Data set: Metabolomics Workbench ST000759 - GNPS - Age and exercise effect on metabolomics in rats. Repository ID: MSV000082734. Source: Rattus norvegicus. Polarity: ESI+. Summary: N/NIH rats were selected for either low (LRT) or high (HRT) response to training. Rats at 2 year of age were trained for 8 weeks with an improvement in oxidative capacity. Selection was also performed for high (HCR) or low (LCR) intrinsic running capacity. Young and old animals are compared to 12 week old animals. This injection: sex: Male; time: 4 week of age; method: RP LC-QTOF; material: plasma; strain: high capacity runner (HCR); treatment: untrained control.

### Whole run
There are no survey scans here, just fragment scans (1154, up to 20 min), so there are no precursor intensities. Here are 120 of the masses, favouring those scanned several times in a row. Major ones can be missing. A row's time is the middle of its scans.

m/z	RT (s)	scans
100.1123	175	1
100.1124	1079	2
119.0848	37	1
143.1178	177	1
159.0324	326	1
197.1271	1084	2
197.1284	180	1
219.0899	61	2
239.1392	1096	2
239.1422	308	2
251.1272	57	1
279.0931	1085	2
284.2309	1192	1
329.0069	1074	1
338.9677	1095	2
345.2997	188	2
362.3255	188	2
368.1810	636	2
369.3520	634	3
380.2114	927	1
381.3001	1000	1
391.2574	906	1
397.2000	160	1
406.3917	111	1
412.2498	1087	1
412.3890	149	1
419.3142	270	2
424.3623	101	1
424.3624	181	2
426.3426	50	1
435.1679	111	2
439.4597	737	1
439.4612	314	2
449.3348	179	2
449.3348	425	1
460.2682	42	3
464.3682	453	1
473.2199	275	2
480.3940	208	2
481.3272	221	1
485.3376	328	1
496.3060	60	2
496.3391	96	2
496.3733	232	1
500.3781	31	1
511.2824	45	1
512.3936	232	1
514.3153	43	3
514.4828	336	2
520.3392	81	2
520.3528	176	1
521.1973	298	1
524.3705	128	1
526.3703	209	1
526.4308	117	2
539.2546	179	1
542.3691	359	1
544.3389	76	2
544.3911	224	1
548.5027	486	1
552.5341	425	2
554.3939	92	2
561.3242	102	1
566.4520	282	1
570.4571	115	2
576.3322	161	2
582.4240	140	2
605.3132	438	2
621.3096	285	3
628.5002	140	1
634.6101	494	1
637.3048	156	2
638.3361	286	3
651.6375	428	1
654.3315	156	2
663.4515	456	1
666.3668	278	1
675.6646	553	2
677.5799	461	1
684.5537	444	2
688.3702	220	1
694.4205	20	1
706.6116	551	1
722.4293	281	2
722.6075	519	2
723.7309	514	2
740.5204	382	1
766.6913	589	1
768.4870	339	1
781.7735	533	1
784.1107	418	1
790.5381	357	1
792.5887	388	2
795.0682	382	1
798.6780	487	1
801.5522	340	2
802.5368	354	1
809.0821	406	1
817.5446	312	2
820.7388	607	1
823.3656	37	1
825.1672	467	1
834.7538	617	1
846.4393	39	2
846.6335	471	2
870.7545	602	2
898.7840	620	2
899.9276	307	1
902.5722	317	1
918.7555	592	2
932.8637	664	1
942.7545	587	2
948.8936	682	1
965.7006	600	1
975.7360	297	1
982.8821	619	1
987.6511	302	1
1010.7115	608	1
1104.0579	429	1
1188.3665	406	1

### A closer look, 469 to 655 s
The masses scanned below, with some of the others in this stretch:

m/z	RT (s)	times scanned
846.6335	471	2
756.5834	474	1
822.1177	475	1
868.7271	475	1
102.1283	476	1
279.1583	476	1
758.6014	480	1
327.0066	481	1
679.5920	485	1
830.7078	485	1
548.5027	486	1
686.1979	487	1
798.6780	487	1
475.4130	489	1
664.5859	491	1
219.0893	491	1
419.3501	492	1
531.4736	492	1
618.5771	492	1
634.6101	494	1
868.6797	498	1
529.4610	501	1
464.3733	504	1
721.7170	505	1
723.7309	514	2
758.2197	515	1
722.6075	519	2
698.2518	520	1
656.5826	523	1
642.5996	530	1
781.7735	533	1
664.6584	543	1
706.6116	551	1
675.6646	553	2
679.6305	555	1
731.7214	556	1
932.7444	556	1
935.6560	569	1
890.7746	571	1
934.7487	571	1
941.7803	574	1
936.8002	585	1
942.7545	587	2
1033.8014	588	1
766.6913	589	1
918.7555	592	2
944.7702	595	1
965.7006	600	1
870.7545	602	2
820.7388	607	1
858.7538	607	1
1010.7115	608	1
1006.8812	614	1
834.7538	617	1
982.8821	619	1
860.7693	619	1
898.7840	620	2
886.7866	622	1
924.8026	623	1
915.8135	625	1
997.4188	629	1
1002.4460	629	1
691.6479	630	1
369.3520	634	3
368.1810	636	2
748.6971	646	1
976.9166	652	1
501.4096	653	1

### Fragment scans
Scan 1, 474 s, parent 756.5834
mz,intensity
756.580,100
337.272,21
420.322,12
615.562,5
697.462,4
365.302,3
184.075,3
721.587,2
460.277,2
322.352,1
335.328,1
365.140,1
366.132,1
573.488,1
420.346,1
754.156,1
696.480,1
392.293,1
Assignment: Losses from the precursor: C2H8NO4P to 615.562. Ranked ion formulas (unconfirmed): C41H84NNaO7P+ 0.15.

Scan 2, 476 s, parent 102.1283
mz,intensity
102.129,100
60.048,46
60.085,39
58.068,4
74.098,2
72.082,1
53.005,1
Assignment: Best ion formula, uncertain: C6H16N+.

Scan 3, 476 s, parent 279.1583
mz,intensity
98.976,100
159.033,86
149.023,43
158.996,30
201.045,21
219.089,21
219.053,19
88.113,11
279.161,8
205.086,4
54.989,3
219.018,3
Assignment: Best ion formula, uncertain: C16H23O4+. Possibly formed in the source. Some main peaks are unassigned, so the spectrum may be mixed.

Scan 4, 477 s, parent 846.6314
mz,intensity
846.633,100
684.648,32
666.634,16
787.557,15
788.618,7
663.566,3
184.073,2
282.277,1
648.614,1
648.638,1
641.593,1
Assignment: Best ion formula, uncertain: C48H90NNaO7P+.

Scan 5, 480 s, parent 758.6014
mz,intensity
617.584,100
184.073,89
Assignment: Best ion formula, uncertain: C43H85NO7P+. Class: Glycerophospholipids.
Peak formulas, by exact mass:
- 617.584: C41H77O3+
- 184.073: C5H15NO4P+

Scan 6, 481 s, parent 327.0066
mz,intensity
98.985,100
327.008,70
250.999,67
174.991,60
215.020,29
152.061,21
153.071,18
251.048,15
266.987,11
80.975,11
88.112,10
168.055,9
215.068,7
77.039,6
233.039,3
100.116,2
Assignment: Ion C9H19Cl3O4P+, likely [M+H]+ of C9H18Cl3O4P; structure open.

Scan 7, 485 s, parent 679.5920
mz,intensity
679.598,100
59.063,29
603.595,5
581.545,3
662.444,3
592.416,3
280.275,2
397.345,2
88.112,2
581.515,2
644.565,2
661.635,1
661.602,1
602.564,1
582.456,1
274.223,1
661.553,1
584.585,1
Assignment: Best ion formula, uncertain: C41H79N2O5+. Another ion of the same compound would help confirm this.

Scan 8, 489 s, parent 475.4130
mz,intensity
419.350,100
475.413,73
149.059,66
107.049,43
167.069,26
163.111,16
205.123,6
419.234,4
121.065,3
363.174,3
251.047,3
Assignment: [M+H]+ of C31H54O3; a weak lead is octadecyl 3-(3-tert-butyl-4-hydroxyphenyl)propanoate, CCCCCCCCCCCCCCCCCCOC(=O)CCc1ccc(O)c(C(C)(C)C)c1 or something close to it. Class: Fatty Acyls.
Peak formulas, by exact mass:
- 475.413: C31H55O3+ precursor
- 419.350: C27H47O3+ (C4H8 lost)
- 205.123: C13H17O2+
- 163.111: C11H15O+
- 149.059: C9H9O2+
- 107.049: C7H7O+

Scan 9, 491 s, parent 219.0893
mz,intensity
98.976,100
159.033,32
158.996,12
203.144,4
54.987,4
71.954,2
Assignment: Reads as metal adduct ion.

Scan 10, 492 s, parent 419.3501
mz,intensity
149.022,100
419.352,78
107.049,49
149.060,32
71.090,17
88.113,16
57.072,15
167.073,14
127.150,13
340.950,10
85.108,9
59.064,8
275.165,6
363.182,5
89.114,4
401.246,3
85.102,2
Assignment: Best ion formula, uncertain: C27H47O3+. Possibly formed in the source.

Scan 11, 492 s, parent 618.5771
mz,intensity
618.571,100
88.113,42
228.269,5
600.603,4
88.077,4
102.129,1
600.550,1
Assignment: By mass alone: 88.113 C5H14N+, 88.077 C4H10NO+. Ranked ion formulas (unconfirmed): C40H76NO3+ 0.19.

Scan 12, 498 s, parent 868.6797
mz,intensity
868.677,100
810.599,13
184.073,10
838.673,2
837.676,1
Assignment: Tentatively the lipid PC 40:0 (C48H96NO8P, [M+Na]+).
Peak formulas, by exact mass:
- 868.677: C48H96NNaO8P+ precursor
- 838.673: C47H94NNaO7P+ (CH2O lost)
- 810.599: C44H86NNaO8P+ (C4H10 lost)

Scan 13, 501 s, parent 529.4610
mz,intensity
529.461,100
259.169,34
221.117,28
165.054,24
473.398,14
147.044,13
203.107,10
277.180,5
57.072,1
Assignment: [M+H]+ of C35H60O3; a weak lead is CCCCCCCCCCCCCCCCCCOC(=O)C=Cc1cc(C(C)(C)C)c(O)c(C(C)(C)C)c1 or something close to it. Class: Fatty Acyls.
Peak formulas, by exact mass:
- 529.461: C35H61O3+ precursor
- 473.398: C31H53O3+ (C4H8 lost)
- 277.180: C17H25O3+
- 259.169: C17H23O2+
- 221.117: C13H17O3+
- 203.107: C13H15O2+
- 165.054: C9H9O3+
- 147.044: C9H7O2+

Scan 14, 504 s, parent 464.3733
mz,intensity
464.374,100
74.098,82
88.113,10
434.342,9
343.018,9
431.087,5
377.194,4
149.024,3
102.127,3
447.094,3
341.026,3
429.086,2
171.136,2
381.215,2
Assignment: Best ion formula, uncertain: C28H50NO4+. This scan alone may not settle the call.

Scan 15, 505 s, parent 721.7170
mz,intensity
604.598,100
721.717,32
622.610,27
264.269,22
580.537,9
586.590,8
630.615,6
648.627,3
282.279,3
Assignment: Ranked ion formulas (unconfirmed): C46H93N2O3+ 0.39; C51H93O+ 0.12.

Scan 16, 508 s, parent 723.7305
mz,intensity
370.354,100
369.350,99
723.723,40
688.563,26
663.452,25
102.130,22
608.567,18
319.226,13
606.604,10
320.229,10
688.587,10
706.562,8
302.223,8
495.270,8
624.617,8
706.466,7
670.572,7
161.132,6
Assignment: Ranked ion formulas (unconfirmed): C46H95N2O3+ 0.31.

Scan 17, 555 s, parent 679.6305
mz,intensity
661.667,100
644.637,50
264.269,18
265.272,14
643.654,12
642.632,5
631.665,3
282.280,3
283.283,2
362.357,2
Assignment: Reads as inorganic or metal-containing ion.

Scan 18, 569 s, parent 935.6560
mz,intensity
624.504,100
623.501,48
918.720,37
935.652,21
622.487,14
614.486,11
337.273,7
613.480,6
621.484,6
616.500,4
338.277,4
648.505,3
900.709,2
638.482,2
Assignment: Best ion formula, uncertain: C59H92KO6+.
Peak formulas, by exact mass:
- 935.652: C59H92KO6+ precursor
- 624.504: C43H69K+•
- 622.487: C43H67K+•
- 337.273: C21H37O3+

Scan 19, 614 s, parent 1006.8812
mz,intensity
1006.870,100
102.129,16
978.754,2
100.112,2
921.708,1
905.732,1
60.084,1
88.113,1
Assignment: By mass alone: 102.129 C6H16N+, 100.112 C6H14N+.

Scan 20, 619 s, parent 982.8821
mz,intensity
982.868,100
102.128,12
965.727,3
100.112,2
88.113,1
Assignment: Best ion formula, uncertain: C63H116NO6+. This scan alone may not settle the call.

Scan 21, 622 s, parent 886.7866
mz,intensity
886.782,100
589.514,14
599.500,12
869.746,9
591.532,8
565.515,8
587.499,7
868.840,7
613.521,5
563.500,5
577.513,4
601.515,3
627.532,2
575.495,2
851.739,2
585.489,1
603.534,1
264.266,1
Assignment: Ion formula C56H104NO6+; adduct and structure open. Class: Glycerolipids.
Peak formulas, by exact mass:
- 886.782: C56H104NO6+ precursor
- 627.532: C41H71O4+
- 613.521: C40H69O4+
- 603.534: C39H71O4+
- 601.515: C39H69O4+
- 599.500: C39H67O4+
- 591.532: C38H71O4+
- 585.489: C38H65O4+
- 575.495: C36H65NO4+•
- 565.515: C36H69O4+
- 563.500: C36H67O4+

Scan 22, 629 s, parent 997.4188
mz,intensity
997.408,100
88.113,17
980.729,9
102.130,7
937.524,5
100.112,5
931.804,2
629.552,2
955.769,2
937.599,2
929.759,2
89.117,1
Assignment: By mass alone: 100.112 C6H14N+, 88.113 C5H14N+.

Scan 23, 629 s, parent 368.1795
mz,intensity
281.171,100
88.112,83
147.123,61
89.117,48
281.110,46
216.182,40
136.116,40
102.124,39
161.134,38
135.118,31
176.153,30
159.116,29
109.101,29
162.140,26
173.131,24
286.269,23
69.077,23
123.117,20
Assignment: By mass alone: 159.116 C12H15+, 123.117 C9H15+, 88.112 C5H14N+.

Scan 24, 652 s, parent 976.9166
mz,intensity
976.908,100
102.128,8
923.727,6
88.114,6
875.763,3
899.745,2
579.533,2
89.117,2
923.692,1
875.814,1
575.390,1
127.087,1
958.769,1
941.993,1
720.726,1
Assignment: Best ion formula, uncertain: C62H120NO6+. The selected precursor is its M+2 isotope peak.

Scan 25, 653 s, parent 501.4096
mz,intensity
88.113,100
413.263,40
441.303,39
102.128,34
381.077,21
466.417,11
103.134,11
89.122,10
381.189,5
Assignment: By mass alone: 102.128 C6H16N+, 88.113 C5H14N+.

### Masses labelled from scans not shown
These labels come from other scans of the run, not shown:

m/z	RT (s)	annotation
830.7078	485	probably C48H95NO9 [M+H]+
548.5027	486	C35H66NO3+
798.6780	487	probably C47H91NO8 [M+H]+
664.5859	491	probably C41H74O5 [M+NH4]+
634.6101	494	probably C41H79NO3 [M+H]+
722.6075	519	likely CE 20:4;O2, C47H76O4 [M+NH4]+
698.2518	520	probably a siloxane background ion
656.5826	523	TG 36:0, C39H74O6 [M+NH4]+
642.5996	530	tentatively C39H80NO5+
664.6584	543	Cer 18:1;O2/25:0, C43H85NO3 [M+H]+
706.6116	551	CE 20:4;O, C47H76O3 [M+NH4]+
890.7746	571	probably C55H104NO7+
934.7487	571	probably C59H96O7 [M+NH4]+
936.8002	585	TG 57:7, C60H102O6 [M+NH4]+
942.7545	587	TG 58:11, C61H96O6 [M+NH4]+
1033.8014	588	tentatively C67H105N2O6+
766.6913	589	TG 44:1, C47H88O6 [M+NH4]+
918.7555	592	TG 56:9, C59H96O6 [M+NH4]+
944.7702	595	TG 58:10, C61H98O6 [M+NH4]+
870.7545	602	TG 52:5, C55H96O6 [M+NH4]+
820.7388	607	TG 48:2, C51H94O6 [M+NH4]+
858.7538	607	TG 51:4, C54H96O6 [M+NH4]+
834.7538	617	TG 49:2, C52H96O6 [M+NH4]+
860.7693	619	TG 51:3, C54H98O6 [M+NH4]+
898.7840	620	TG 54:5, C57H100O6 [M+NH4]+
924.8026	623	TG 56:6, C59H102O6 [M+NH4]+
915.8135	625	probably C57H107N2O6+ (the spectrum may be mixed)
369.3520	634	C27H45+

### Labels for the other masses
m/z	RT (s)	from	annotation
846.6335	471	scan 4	tentatively C48H90NNaO7P+
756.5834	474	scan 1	no label
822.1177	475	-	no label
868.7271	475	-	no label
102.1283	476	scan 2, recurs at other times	tentatively C6H16N+ (perhaps background, or a peak's tail)
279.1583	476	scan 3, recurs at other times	tentatively C16H23O4+ (the spectrum may be mixed) (perhaps background, or a peak's tail)
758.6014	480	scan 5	tentatively C43H85NO7P+
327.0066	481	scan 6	probably C9H18Cl3O4P [M+H]+
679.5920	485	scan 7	tentatively C41H79N2O5+
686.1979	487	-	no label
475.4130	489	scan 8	tentatively octadecyl 3-(3-tert-butyl-4-hydroxyphenyl)propanoate or an isomer, C31H54O3 [M+H]+, usually a lab contaminant
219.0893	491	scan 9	probably a metal adduct ion
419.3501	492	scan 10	tentatively C27H47O3+
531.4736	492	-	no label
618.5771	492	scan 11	no label
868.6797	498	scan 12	tentatively PC 40:0, C48H96NO8P [M+Na]+
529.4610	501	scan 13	tentatively CCCCCCCCCCCCCCCCCCOC(=O)C=Cc1cc(C(C)(C)C)c(O)c(C(C)(C)C)c1 or an isomer, C35H60O3 [M+H]+, usually a lab contaminant
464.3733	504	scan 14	tentatively C28H50NO4+
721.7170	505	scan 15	no label
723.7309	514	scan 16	no label
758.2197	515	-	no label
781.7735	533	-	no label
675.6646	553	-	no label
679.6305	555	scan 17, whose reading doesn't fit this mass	no label
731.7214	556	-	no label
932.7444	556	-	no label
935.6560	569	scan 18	tentatively C59H92KO6+
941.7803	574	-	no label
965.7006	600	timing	probably [M+K]+ of the molecule that gives 944.7702 (TG 58:10)
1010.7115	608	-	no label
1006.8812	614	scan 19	no label
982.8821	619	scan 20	tentatively C63H116NO6+
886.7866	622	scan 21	C56H104NO6+
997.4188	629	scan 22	no label
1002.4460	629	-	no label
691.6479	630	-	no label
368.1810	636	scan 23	no label
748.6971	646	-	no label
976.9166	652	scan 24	perhaps an isotope peak of C62H120NO6+
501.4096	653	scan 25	no label

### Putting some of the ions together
- At 595 s, 2 masses probably come from one molecule, TG 58:10 (C61H98O6): 944.7702 [M+NH4]+ and 965.7006 [M+K]+.